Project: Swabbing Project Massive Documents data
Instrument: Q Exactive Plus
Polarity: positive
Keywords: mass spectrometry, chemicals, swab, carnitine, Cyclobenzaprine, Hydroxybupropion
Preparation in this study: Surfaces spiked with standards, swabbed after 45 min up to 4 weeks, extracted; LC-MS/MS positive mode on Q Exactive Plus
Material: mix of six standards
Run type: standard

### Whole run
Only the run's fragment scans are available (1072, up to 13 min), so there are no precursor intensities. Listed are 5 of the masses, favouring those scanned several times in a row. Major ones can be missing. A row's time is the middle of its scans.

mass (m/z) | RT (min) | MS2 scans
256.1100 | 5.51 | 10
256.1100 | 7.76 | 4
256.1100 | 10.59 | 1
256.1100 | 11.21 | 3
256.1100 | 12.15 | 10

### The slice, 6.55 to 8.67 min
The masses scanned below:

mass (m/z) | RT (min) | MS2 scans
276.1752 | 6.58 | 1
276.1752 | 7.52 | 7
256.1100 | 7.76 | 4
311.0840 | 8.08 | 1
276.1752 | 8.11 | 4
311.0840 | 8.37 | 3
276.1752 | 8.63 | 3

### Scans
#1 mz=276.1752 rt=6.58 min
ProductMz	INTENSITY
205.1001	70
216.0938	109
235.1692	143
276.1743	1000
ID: Composition C20H22N+; not identified further.
Fragment ions: 205.1001 C16H13+ loss of C4H9N; 216.0938 C17H12+•; 276.1743 precursor

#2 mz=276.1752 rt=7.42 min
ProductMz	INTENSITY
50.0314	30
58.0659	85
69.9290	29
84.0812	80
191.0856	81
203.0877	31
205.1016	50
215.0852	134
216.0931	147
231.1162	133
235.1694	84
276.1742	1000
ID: Likely cyclobenzaprine, CN(C)CCC=C1c2ccccc2C=Cc2ccccc21 or a close isomer (C20H21N, [M+H]+). Likely class: Dibenzocycloheptenes.
Fragment ions: 58.0659 C3H8N+; 84.0812 C5H10N+ loss of C15H12; 191.0856 C15H11+ loss of C5H11N; 205.1016 C16H13+ loss of C4H9N; 216.0931 C17H12+•; 231.1162 C18H15+ loss of C2H7N; 276.1742 precursor
Structure candidates for C20H21N [M+H]+, most likely first: cyclobenzaprine, CN(C)CCC=C1c2ccccc2C=Cc2ccccc21 0.37; something else 0.63

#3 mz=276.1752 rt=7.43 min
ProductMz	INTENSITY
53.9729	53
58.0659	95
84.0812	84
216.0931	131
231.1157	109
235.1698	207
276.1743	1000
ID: Composition C20H22N+; not identified further.
Fragment ions: 58.0659 C3H8N+; 84.0812 C5H10N+ loss of C15H12; 216.0931 C17H12+•; 231.1157 C18H15+ loss of C2H7N; 276.1743 precursor

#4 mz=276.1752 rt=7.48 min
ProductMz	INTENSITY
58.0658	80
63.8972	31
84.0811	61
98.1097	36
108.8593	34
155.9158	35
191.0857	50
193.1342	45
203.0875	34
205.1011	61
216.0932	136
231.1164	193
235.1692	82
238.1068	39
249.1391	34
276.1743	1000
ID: Likely cyclobenzaprine, CN(C)CCC=C1c2ccccc2C=Cc2ccccc21 (C20H21N, [M+H]+). Likely class: Dibenzocycloheptenes.
Fragment ions: 58.0658 C3H8N+ dimethyliminium; 84.0811 C5H10N+ loss of C15H12; 191.0857 C15H11+ loss of C5H11N; 205.1011 C16H13+ loss of C4H9N; 216.0932 C17H12+•; 231.1164 C18H15+ loss of C2H7N; 276.1743 precursor
Structure candidates, most likely first: cyclobenzaprine, CN(C)CCC=C1c2ccccc2C=Cc2ccccc21 as [M+H]+ 0.71; E-10-Hydroxyamitriptyline, CN(C)CCC=C1c2ccccc2CC(O)c2ccccc21 as [M+H-H2O]+ 0.04; something else 0.25

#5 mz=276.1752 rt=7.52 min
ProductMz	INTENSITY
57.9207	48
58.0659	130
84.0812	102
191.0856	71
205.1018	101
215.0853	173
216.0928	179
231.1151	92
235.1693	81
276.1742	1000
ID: Likely cyclobenzaprine, CN(C)CCC=C1c2ccccc2C=Cc2ccccc21 or a close isomer (C20H21N, [M+H]+). Likely class: Dibenzocycloheptenes.
Fragment ions: 58.0659 C3H8N+; 84.0812 C5H10N+ loss of C15H12; 191.0856 C15H11+ loss of C5H11N; 205.1018 C16H13+ loss of C4H9N; 216.0928 C17H12+•; 276.1742 precursor
Structure candidates for C20H21N [M+H]+, most likely first: cyclobenzaprine, CN(C)CCC=C1c2ccccc2C=Cc2ccccc21 0.37; something else 0.63

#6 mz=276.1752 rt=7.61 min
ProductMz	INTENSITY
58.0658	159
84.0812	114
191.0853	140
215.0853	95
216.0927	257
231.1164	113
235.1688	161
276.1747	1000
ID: Likely cyclobenzaprine, CN(C)CCC=C1c2ccccc2C=Cc2ccccc21 or a close isomer (C20H21N, [M+H]+). Likely class: Dibenzocycloheptenes.
Fragment ions: 58.0658 C3H8N+; 84.0812 C5H10N+ loss of C15H12; 191.0853 C15H11+ loss of C5H11N; 216.0927 C17H12+•; 231.1164 C18H15+ loss of C2H7N; 276.1747 precursor
Structure candidates for C20H21N [M+H]+, most likely first: cyclobenzaprine, CN(C)CCC=C1c2ccccc2C=Cc2ccccc21 0.36; something else 0.64

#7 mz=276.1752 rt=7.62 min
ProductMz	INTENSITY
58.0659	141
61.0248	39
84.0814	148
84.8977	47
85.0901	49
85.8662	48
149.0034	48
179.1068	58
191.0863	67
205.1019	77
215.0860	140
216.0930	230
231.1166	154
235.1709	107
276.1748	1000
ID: Likely cyclobenzaprine, CN(C)CCC=C1c2ccccc2C=Cc2ccccc21 or a close isomer (C20H21N, [M+H]+). Likely class: Dibenzocycloheptenes.
Fragment ions: 58.0659 C3H8N+; 84.0814 C5H10N+ loss of C15H12; 191.0863 C15H11+ loss of C5H11N; 205.1019 C16H13+ loss of C4H9N; 216.0930 C17H12+•; 231.1166 C18H15+ loss of C2H7N; 276.1748 precursor
Structure candidates for C20H21N [M+H]+, most likely first: cyclobenzaprine, CN(C)CCC=C1c2ccccc2C=Cc2ccccc21 0.36; something else 0.64

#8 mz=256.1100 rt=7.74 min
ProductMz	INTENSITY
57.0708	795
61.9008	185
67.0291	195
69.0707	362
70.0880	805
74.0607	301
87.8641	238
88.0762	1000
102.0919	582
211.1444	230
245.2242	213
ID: Tentative composition C13H19ClNO2+. This scan alone may not settle the call.
Fragment ions: 57.0708 C4H9+ loss of C9H10ClNO2; 69.0707 C5H9+ loss of C8H10ClNO2; 74.0607 C3H8NO+ loss of C10H11ClO; 88.0762 C4H10NO+ loss of C9H9ClO; 102.0919 C5H12NO+ loss of C8H7ClO

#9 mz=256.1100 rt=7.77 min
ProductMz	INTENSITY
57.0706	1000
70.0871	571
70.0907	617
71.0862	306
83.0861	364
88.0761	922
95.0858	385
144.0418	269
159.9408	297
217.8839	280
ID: Tentative composition C13H19ClNO2+. This scan alone may not settle the call.
Fragment ions: 57.0706 C4H9+ loss of C9H10ClNO2; 71.0862 C5H11+ loss of C8H8ClNO2; 83.0861 C6H11+ loss of C7H8ClNO2; 88.0761 C4H10NO+ loss of C9H9ClO; 95.0858 C7H11+ loss of C6H8ClNO2

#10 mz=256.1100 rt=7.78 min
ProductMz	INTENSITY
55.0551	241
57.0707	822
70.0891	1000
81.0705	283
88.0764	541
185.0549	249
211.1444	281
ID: Tentative composition C13H19ClNO2+. This scan alone may not settle the call.
Fragment ions: 55.0551 C4H7+; 57.0707 C4H9+ loss of C9H10ClNO2; 81.0705 C6H9+ loss of C7H10ClNO2; 88.0764 C4H10NO+ loss of C9H9ClO

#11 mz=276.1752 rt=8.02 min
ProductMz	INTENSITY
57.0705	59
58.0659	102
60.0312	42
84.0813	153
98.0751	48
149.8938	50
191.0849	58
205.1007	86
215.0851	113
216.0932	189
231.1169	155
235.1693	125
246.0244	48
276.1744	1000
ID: Likely cyclobenzaprine, CN(C)CCC=C1c2ccccc2C=Cc2ccccc21 or a close isomer (C20H21N, [M+H]+).
Fragment ions: 57.0705 C4H9+; 58.0659 C3H8N+; 84.0813 C5H10N+ loss of C15H12; 191.0849 C15H11+ loss of C5H11N; 205.1007 C16H13+ loss of C4H9N; 216.0932 C17H12+•; 231.1169 C18H15+ loss of C2H7N; 276.1744 precursor
Structure candidates for C20H21N [M+H]+, most likely first: cyclobenzaprine, CN(C)CCC=C1c2ccccc2C=Cc2ccccc21 0.36; something else 0.64

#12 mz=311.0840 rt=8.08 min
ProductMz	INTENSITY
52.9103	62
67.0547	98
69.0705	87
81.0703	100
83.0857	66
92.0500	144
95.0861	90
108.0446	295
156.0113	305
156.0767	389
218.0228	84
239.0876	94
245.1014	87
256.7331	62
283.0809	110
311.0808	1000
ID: Tentatively Sulfadimethoxine, COc1cc(NS(=O)(=O)c2ccc(N)cc2)nc(OC)n1 or a related isomer (C12H14N4O4S, [M+H]+).
Fragment ions: 67.0547 C5H7+; 69.0705 C5H9+; 81.0703 C6H9+; 83.0857 C6H11+; 92.0500 C6H6N+; 95.0861 C7H11+; 108.0446 C6H6NO+; 156.0113 C6H6NO2S+ loss of C6H9N3O2; 156.0767 C6H10N3O2+ loss of C6H5NO2S; 218.0228 C6H8N3O4S+ loss of C6H7N; 311.0808 precursor
Structure candidates for C12H14N4O4S [M+H]+, most likely first: Sulfadimethoxine, COc1cc(NS(=O)(=O)c2ccc(N)cc2)nc(OC)n1 0.43; Sulfadoxine, COc1ncnc(NS(=O)(=O)c2ccc(N)cc2)c1OC 0.16; sulphamoprine, COc1cc(OC)nc(NS(=O)(=O)c2ccc(N)cc2)n1 0.07; something else 0.34

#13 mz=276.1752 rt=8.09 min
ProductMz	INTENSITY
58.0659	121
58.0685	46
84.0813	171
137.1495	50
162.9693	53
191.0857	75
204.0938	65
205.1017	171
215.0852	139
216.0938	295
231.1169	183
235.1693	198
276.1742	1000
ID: Likely cyclobenzaprine, CN(C)CCC=C1c2ccccc2C=Cc2ccccc21 or a close isomer (C20H21N, [M+H]+). Likely class: Dibenzocycloheptenes.
Fragment ions: 58.0659 C3H8N+; 84.0813 C5H10N+ loss of C15H12; 191.0857 C15H11+ loss of C5H11N; 204.0938 C16H12+•; 205.1017 C16H13+ loss of C4H9N; 216.0938 C17H12+•; 231.1169 C18H15+ loss of C2H7N; 276.1742 precursor
Structure candidates for C20H21N [M+H]+, most likely first: cyclobenzaprine, CN(C)CCC=C1c2ccccc2C=Cc2ccccc21 0.36; something else 0.64

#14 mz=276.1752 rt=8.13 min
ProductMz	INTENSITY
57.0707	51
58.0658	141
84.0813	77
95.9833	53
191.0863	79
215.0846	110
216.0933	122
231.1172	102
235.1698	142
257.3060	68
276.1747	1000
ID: Composition C20H22N+; not identified further. Likely class: Dibenzocycloheptenes.
Fragment ions: 57.0707 C4H9+; 58.0658 C3H8N+; 84.0813 C5H10N+ loss of C15H12; 191.0863 C15H11+ loss of C5H11N; 216.0933 C17H12+•; 231.1172 C18H15+ loss of C2H7N; 276.1747 precursor

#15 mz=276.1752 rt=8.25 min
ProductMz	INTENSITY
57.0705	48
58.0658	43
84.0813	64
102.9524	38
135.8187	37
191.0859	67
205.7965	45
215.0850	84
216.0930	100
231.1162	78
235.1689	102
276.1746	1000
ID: Composition C20H22N+; not identified further. Likely class: Dibenzocycloheptenes.
Fragment ions: 57.0705 C4H9+; 58.0658 C3H8N+; 84.0813 C5H10N+ loss of C15H12; 191.0859 C15H11+ loss of C5H11N; 216.0930 C17H12+•; 231.1162 C18H15+ loss of C2H7N; 276.1746 precursor

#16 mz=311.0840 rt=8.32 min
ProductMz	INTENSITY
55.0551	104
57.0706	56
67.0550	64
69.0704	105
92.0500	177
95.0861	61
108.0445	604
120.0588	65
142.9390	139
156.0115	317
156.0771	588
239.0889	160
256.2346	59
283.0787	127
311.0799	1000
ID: Tentatively Sulfadimethoxine, COc1cc(NS(=O)(=O)c2ccc(N)cc2)nc(OC)n1 or a related isomer (C12H14N4O4S, [M+H]+).
Fragment ions: 55.0551 C4H7+; 57.0706 C4H9+; 67.0550 C5H7+; 69.0704 C5H9+; 92.0500 C6H6N+; 95.0861 C7H11+; 108.0445 C6H6NO+; 120.0588 C3H10N3S+ loss of C9H5NO4; 156.0115 C6H6NO2S+ loss of C6H9N3O2; 156.0771 C6H10N3O2+ loss of C6H5NO2S; 239.0889 C10H13N3O4+•; 311.0799 precursor
Structure candidates for C12H14N4O4S [M+H]+, most likely first: Sulfadimethoxine, COc1cc(NS(=O)(=O)c2ccc(N)cc2)nc(OC)n1 0.43; Sulfadoxine, COc1ncnc(NS(=O)(=O)c2ccc(N)cc2)c1OC 0.16; sulphamoprine, COc1cc(OC)nc(NS(=O)(=O)c2ccc(N)cc2)n1 0.07; something else 0.34

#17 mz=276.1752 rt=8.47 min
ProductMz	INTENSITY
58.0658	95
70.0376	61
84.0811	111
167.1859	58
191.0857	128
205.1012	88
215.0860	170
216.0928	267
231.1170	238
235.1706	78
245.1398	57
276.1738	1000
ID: Likely cyclobenzaprine, CN(C)CCC=C1c2ccccc2C=Cc2ccccc21 or a close isomer (C20H21N, [M+H]+). Likely class: Dibenzocycloheptenes.
Fragment ions: 58.0658 C3H8N+; 84.0811 C5H10N+ loss of C15H12; 191.0857 C15H11+ loss of C5H11N; 205.1012 C16H13+ loss of C4H9N; 216.0928 C17H12+•; 231.1170 C18H15+ loss of C2H7N; 276.1738 precursor
Structure candidates for C20H21N [M+H]+, most likely first: cyclobenzaprine, CN(C)CCC=C1c2ccccc2C=Cc2ccccc21 0.37; something else 0.63

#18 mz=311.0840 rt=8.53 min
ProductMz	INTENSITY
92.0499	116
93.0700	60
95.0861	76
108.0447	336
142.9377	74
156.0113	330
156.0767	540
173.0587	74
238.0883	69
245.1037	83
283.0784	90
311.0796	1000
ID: Likely Sulfadimethoxine, COc1cc(NS(=O)(=O)c2ccc(N)cc2)nc(OC)n1 (C12H14N4O4S, [M+H]+). Likely class: Benzene and substituted derivatives.
Fragment ions: 92.0499 C6H6N+; 93.0700 C7H9+; 95.0861 C7H11+; 108.0447 C6H6NO+; 156.0113 C6H6NO2S+ loss of C6H9N3O2; 156.0767 C6H10N3O2+ loss of C6H5NO2S; 238.0883 C10H14N4OS+•; 245.1037 C12H13N4O2+ loss of H2O2S; 311.0796 precursor
Structure candidates for C12H14N4O4S [M+H]+, most likely first: Sulfadimethoxine, COc1cc(NS(=O)(=O)c2ccc(N)cc2)nc(OC)n1 0.76; sulphamoprine, COc1cc(OC)nc(NS(=O)(=O)c2ccc(N)cc2)n1 0.09; Sulfadoxine, COc1ncnc(NS(=O)(=O)c2ccc(N)cc2)c1OC 0.05; something else 0.10

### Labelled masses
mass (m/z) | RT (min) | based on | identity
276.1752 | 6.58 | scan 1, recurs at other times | C20H22N+ (perhaps background, or a peak's tail)
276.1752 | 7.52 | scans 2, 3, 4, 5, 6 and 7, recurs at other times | likely cyclobenzaprine or an isomer, C20H21N [M+H]+ (perhaps background, or a peak's tail)
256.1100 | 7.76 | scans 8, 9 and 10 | tentatively C13H19ClNO2+
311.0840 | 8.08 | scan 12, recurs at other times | tentatively Sulfadimethoxine or an isomer, C12H14N4O4S [M+H]+, often an added standard (perhaps background, or a peak's tail)
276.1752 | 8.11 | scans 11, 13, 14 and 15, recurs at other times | likely cyclobenzaprine or an isomer, C20H21N [M+H]+ (perhaps background, or a peak's tail)
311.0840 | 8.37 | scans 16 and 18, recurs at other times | likely Sulfadimethoxine, C12H14N4O4S [M+H]+, often an added standard (perhaps background, or a peak's tail)
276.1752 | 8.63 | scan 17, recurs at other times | likely cyclobenzaprine or an isomer, C20H21N [M+H]+ (perhaps background, or a peak's tail)